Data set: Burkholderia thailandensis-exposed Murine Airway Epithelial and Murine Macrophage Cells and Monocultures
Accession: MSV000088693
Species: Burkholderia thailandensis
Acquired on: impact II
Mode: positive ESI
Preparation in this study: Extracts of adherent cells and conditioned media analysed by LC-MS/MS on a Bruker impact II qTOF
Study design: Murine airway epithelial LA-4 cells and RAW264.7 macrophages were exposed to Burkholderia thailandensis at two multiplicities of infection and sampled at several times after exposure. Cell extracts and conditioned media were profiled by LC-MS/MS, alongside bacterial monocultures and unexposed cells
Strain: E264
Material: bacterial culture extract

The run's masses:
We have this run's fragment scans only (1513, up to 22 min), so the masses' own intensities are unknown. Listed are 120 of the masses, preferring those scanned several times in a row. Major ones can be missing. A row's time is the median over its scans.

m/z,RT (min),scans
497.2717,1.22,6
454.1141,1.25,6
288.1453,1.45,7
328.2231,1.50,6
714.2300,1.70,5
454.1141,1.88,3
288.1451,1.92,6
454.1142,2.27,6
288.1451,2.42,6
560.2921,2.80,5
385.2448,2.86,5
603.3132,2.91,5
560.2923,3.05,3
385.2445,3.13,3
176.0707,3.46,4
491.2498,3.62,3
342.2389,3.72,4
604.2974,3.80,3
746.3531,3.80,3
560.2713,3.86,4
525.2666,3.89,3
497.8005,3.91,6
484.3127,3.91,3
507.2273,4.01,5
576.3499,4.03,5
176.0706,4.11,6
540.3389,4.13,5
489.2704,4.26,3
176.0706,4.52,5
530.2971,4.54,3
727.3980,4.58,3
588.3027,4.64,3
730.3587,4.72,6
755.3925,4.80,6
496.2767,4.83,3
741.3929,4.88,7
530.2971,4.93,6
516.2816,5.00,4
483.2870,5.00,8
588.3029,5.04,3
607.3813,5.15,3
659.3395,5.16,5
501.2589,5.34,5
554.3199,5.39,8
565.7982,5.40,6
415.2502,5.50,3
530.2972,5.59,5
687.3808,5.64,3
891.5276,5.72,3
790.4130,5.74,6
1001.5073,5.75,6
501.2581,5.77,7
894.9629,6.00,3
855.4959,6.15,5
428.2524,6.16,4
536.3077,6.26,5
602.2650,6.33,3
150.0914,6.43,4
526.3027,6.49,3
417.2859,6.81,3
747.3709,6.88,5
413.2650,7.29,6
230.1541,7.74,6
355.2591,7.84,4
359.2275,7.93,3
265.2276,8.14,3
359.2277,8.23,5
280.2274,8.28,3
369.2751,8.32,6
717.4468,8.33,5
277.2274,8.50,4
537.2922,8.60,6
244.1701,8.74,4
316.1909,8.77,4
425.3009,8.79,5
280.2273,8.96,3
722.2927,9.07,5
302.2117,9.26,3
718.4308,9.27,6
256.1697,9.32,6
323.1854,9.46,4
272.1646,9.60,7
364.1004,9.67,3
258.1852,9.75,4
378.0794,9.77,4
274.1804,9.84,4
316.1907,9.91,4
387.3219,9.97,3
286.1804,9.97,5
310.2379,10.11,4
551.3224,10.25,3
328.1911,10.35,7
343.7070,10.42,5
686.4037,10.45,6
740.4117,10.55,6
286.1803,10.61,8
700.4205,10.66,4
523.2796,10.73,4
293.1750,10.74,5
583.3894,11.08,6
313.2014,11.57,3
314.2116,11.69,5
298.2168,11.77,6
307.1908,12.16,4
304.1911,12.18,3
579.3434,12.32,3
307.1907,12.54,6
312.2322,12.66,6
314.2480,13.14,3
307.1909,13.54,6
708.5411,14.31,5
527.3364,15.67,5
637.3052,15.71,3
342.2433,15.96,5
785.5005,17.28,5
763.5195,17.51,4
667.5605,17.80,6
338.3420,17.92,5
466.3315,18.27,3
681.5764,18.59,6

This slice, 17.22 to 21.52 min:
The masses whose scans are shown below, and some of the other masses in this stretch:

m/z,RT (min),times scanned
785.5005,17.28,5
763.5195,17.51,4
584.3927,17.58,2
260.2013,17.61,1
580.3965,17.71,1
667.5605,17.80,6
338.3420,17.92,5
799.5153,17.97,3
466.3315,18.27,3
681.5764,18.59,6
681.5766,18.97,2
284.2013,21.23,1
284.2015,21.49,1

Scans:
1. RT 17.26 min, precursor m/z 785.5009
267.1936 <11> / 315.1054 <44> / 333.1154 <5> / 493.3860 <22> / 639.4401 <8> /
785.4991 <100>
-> [M+Na]+ of C40H74O13; probably CCCCCCCCCCCC(CC(=O)O)OC(=O)CC(CCCCCCCCCCC)OC1OC(C)C(O)C(O)C1OC1OC(C)C(O)C(O)C1O or a near isomer. Likely class: Fatty Acyls.
Peaks:
m/z 785.4991 precursor
m/z 493.3860 C28H54NaO5+
m/z 333.1154 C12H22NaO9+
m/z 315.1054 C12H20NaO8+
m/z 267.1936 C14H28NaO3+

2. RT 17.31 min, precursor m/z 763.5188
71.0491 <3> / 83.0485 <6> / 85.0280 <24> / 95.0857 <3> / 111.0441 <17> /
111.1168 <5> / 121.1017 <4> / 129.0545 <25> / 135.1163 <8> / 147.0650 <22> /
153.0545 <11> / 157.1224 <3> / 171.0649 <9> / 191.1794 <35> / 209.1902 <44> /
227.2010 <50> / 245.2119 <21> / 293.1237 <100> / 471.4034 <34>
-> Tentatively CCCCCCCCCCCC(CC(=O)O)OC(=O)CC(CCCCCCCCCCC)OC1OC(C)C(O)C(O)C1OC1OC(C)C(O)C(O)C1O or a related isomer (C40H74O13, [M+H]+). Likely class: Fatty Acyls.
Peaks:
m/z 471.4034 C28H55O5+
m/z 293.1237 C12H21O8+
m/z 245.2119 C14H29O3+
m/z 227.2010 C14H27O2+
m/z 209.1902 C14H25O+
m/z 191.1794 C14H23+
m/z 171.0649 C8H11O4+
m/z 153.0545 C8H9O3+
m/z 147.0650 C6H11O4+
m/z 135.1163 C10H15+
m/z 129.0545 C6H9O3+
m/z 111.1168 C8H15+
m/z 111.0441 C6H7O2+
m/z 85.0280 C4H5O2+
m/z 83.0485 C5H7O+

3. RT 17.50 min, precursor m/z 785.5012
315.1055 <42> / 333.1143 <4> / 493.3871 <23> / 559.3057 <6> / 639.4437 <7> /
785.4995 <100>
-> [M+Na]+ of C40H74O13; probably CCCCCCCCCCCC(CC(=O)O)OC(=O)CC(CCCCCCCCCCC)OC1OC(C)C(O)C(O)C1OC1OC(C)C(O)C(O)C1O or a near isomer.
Peaks:
m/z 785.4995 precursor
m/z 639.4437 C34H64NaO9+
m/z 493.3871 C28H54NaO5+
m/z 315.1055 C12H20NaO8+

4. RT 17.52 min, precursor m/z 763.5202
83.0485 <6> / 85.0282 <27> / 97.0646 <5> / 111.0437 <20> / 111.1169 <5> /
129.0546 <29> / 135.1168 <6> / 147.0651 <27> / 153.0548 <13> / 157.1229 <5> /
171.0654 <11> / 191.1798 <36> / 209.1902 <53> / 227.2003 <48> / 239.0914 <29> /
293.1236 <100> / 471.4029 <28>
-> Tentatively CCCCCCCCCCCC(CC(=O)O)OC(=O)CC(CCCCCCCCCCC)OC1OC(C)C(O)C(O)C1OC1OC(C)C(O)C(O)C1O or a related isomer (C40H74O13, [M+H]+).
Peaks:
m/z 293.1236 C12H21O8+
m/z 239.0914 C12H15O5+
m/z 227.2003 C14H27O2+
m/z 209.1902 C14H25O+
m/z 191.1798 C14H23+
m/z 171.0654 C8H11O4+
m/z 157.1229 C9H17O2+
m/z 153.0548 C8H9O3+
m/z 147.0651 C6H11O4+
m/z 135.1168 C10H15+
m/z 129.0546 C6H9O3+
m/z 111.1169 C8H15+
m/z 111.0437 C6H7O2+
m/z 97.0646 C6H9O+
m/z 85.0282 C4H5O2+
m/z 83.0485 C5H7O+

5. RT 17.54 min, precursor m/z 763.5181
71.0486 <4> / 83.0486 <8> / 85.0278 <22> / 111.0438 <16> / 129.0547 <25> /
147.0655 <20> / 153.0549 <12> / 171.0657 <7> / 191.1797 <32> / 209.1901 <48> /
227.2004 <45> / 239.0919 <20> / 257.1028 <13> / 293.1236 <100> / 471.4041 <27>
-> Tentatively CCCCCCCCCCCC(CC(=O)O)OC(=O)CC(CCCCCCCCCCC)OC1OC(C)C(O)C(O)C1OC1OC(C)C(O)C(O)C1O or a related isomer (C40H74O13, [M+H]+). Likely class: Fatty Acyls.
Peaks:
m/z 471.4041 C28H55O5+
m/z 293.1236 C12H21O8+
m/z 257.1028 C12H17O6+
m/z 239.0919 C12H15O5+
m/z 227.2004 C14H27O2+
m/z 209.1901 C14H25O+
m/z 191.1797 C14H23+
m/z 171.0657 C8H11O4+
m/z 153.0549 C8H9O3+
m/z 147.0655 C6H11O4+
m/z 129.0547 C6H9O3+
m/z 111.0438 C6H7O2+
m/z 85.0278 C4H5O2+
m/z 83.0486 C5H7O+

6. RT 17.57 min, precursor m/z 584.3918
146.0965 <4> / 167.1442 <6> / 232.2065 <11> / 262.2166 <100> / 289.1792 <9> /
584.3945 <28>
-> Tentative formulas, best first: C28H59NO9P+ 0.33.

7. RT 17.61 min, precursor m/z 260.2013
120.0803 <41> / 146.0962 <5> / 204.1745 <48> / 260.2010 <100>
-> The ion is C17H26NO+.
Peaks:
m/z 260.2010 precursor
m/z 204.1745 C14H22N+ (loss of C3H4O)
m/z 146.0962 C10H12N+
m/z 120.0803 C8H10N+

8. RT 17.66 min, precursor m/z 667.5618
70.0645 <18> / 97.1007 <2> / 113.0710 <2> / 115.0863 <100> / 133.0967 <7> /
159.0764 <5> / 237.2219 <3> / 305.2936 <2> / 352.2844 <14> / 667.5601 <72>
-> Ion formula probably C39H75N2O6+.
Peaks:
m/z 667.5601 precursor
m/z 352.2844 C21H38NO3+
m/z 159.0764 C6H11N2O3+
m/z 133.0967 C5H13N2O2+
m/z 115.0863 C5H11N2O+
m/z 70.0645 C4H8N+

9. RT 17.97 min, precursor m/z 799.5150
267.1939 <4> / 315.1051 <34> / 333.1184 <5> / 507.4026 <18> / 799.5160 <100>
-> C41H76NaO13+; most likely C41H76O13 as [M+Na]+. No structure assigned.
Peaks:
m/z 799.5160 precursor
m/z 507.4026 C29H56NaO5+
m/z 333.1184 C14H21O9+
m/z 315.1051 C12H20NaO8+
m/z 267.1939 C14H28NaO3+

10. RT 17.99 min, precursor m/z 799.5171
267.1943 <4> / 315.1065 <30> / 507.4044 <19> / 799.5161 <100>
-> Ion formula probably C41H76NaO13+. This scan alone may not settle the call.

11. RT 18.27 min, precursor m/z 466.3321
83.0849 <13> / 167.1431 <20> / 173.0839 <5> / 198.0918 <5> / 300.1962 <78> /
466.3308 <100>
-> Ion formula probably C30H44NO3+.
Peaks:
m/z 466.3308 precursor
m/z 300.1962 C19H26NO2+
m/z 198.0918 C13H12NO+
m/z 167.1431 C11H19O+
m/z 83.0849 C6H11+

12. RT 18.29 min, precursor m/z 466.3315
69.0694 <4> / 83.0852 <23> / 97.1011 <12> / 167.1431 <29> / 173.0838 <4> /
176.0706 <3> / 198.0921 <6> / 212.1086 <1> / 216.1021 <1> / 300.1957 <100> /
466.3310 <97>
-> Ion formula probably C30H44NO3+.
Peaks:
m/z 466.3310 precursor
m/z 300.1957 C19H26NO2+
m/z 198.0921 C13H12NO+
m/z 167.1431 C11H19O+
m/z 97.1011 C7H13+
m/z 83.0852 C6H11+
m/z 69.0694 C5H9+

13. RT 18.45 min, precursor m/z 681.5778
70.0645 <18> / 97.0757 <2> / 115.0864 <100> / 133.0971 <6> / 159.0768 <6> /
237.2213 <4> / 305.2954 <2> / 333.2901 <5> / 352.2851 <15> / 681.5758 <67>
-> Tentatively CCCCCCCCCCCCCC(CC(=O)NC(CCCN)C(=O)O)OC(=O)CC(O)CCCCCCCC1CC1CCCCCC or a related isomer (C40H76N2O6, [M+H]+). Likely class: Carboxylic acids and derivatives.
Peaks:
m/z 681.5758 precursor
m/z 352.2851 C21H38NO3+
m/z 333.2901 C21H37N2O+
m/z 237.2213 C16H29O+
m/z 159.0768 C6H11N2O3+
m/z 133.0971 C5H13N2O2+
m/z 115.0864 C5H11N2O+
m/z 70.0645 C4H8N+

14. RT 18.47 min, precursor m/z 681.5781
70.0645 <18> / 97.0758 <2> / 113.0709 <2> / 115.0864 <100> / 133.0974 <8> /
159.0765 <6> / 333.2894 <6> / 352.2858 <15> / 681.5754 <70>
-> Tentatively CCCCCCCCCCCCCC(CC(=O)NC(CCCN)C(=O)O)OC(=O)CC(O)CCCCCCCC1CC1CCCCCC or a related isomer (C40H76N2O6, [M+H]+).
Peaks:
m/z 681.5754 precursor
m/z 333.2894 C21H37N2O+
m/z 159.0765 C6H11N2O3+
m/z 133.0974 C5H13N2O2+
m/z 115.0864 C5H11N2O+
m/z 70.0645 C4H8N+

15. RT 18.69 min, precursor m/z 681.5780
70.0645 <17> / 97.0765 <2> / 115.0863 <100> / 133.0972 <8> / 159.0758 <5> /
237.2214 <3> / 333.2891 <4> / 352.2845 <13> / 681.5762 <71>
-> Tentatively CCCCCCCCCCCCCC(CC(=O)NC(CCCN)C(=O)O)OC(=O)CC(O)CCCCCCCC1CC1CCCCCC or a related isomer (C40H76N2O6, [M+H]+). Likely class: Carboxylic acids and derivatives.
Peaks:
m/z 681.5762 precursor
m/z 352.2845 C21H38NO3+
m/z 159.0758 C6H11N2O3+
m/z 133.0972 C5H13N2O2+
m/z 115.0863 C5H11N2O+
m/z 70.0645 C4H8N+

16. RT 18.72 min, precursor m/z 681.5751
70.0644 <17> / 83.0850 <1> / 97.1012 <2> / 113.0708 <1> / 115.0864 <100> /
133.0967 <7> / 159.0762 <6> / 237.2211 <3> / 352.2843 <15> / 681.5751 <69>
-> Tentatively CCCCCCCCCCCCCC(CC(=O)NC(CCCN)C(=O)O)OC(=O)CC(O)CCCCCCCC1CC1CCCCCC or a related isomer (C40H76N2O6, [M+H]+). Likely class: Carboxylic acids and derivatives.
Peaks:
m/z 681.5751 precursor
m/z 352.2843 C21H38NO3+
m/z 159.0762 C6H11N2O3+
m/z 133.0967 C5H13N2O2+
m/z 115.0864 C5H11N2O+
m/z 70.0644 C4H8N+

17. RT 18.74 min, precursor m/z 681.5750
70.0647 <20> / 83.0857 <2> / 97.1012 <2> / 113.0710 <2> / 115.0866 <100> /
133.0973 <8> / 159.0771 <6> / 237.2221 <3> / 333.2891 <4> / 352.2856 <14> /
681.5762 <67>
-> Tentatively CCCCCCCCCCCCCC(CC(=O)NC(CCCN)C(=O)O)OC(=O)CC(O)CCCCCCCC1CC1CCCCCC or a related isomer (C40H76N2O6, [M+H]+).
Peaks:
m/z 681.5762 precursor
m/z 352.2856 C21H38NO3+
m/z 159.0771 C6H11N2O3+
m/z 133.0973 C5H13N2O2+
m/z 115.0866 C5H11N2O+
m/z 70.0647 C4H8N+

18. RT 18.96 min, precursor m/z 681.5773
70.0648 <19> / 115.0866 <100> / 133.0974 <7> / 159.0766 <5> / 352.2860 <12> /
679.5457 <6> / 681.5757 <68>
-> Tentatively CCCCCCCCCCCCCC(CC(=O)NC(CCCN)C(=O)O)OC(=O)CC(O)CCCCCCCC1CC1CCCCCC or a related isomer (C40H76N2O6, [M+H]+). Likely class: Carboxylic acids and derivatives.
Peaks:
m/z 681.5757 precursor
m/z 159.0766 C6H11N2O3+
m/z 133.0974 C5H13N2O2+
m/z 115.0866 C5H11N2O+
m/z 70.0648 C4H8N+

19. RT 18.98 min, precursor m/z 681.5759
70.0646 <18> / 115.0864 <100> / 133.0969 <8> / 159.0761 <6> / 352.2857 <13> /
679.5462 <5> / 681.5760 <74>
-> Tentatively CCCCCCCCCCCCCC(CC(=O)NC(CCCN)C(=O)O)OC(=O)CC(O)CCCCCCCC1CC1CCCCCC or a related isomer (C40H76N2O6, [M+H]+). Likely class: Carboxylic acids and derivatives.
Peaks:
m/z 681.5760 precursor
m/z 352.2857 C21H38NO3+
m/z 159.0761 C6H11N2O3+
m/z 133.0969 C5H13N2O2+
m/z 115.0864 C5H11N2O+
m/z 70.0646 C4H8N+

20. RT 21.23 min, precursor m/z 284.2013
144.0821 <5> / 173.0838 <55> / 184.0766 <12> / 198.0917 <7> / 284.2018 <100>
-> Tentatively 3-methyl-2-[(E)-non-2-enyl]-1H-quinolin-4-one, CCCCCCC=CCc1[nH]c2ccccc2c(=O)c1C or a related isomer (C19H25NO, [M+H]+). Likely class: Quinolines and derivatives.
Chance of each structure for C19H25NO [M+H]+:
3-methyl-2-[(E)-non-2-enyl]-1H-quinolin-4-one, CCCCCCC=CCc1[nH]c2ccccc2c(=O)c1C, p=0.29
something else, p=0.71
Peaks:
m/z 284.2018 precursor
m/z 198.0917 C13H12NO+ (loss of C6H14)
m/z 184.0766 C12H10NO+
m/z 173.0838 C11H11NO+•

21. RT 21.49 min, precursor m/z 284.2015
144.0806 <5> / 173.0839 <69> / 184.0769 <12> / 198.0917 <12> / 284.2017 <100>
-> Tentatively 3-methyl-2-[(E)-non-2-enyl]-1H-quinolin-4-one, CCCCCCC=CCc1[nH]c2ccccc2c(=O)c1C or a related isomer (C19H25NO, [M+H]+).
Chance of each structure for C19H25NO [M+H]+:
3-methyl-2-[(E)-non-2-enyl]-1H-quinolin-4-one, CCCCCCC=CCc1[nH]c2ccccc2c(=O)c1C, p=0.29
something else, p=0.71
Peaks:
m/z 284.2017 precursor
m/z 198.0917 C13H12NO+ (loss of C6H14)
m/z 173.0839 C11H11NO+•
m/z 144.0806 C10H10N+

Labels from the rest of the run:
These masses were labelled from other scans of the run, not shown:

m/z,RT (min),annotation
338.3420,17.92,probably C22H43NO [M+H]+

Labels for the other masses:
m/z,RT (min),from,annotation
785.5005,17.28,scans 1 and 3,"likely CCCCCCCCCCCC(CC(=O)O)OC(=O)CC(CCCCCCCCCCC)OC1OC(C)C(O)C(O)C1OC1OC(C)C(O)C(O)C1O or an isomer, C40H74O13 [M+Na]+"
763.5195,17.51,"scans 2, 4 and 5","tentatively CCCCCCCCCCCC(CC(=O)O)OC(=O)CC(CCCCCCCCCCC)OC1OC(C)C(O)C(O)C1OC1OC(C)C(O)C(O)C1O or an isomer, C40H74O13 [M+H]+"
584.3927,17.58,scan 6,unknown
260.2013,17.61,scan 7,C17H26NO+
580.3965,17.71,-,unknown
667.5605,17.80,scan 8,tentatively C39H75N2O6+
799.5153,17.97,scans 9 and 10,probably C41H76O13 [M+Na]+
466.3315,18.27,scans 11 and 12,tentatively C30H44NO3+
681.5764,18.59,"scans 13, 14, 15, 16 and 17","tentatively CCCCCCCCCCCCCC(CC(=O)NC(CCCN)C(=O)O)OC(=O)CC(O)CCCCCCCC1CC1CCCCCC or an isomer, C40H76N2O6 [M+H]+"
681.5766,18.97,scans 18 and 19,"tentatively CCCCCCCCCCCCCC(CC(=O)NC(CCCN)C(=O)O)OC(=O)CC(O)CCCCCCCC1CC1CCCCCC or an isomer, C40H76N2O6 [M+H]+"
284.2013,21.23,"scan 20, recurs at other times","tentatively 3-methyl-2-[(E)-non-2-enyl]-1H-quinolin-4-one or an isomer, C19H25NO [M+H]+ (perhaps background, or a peak's tail)"
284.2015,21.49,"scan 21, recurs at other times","tentatively 3-methyl-2-[(E)-non-2-enyl]-1H-quinolin-4-one or an isomer, C19H25NO [M+H]+ (perhaps background, or a peak's tail)"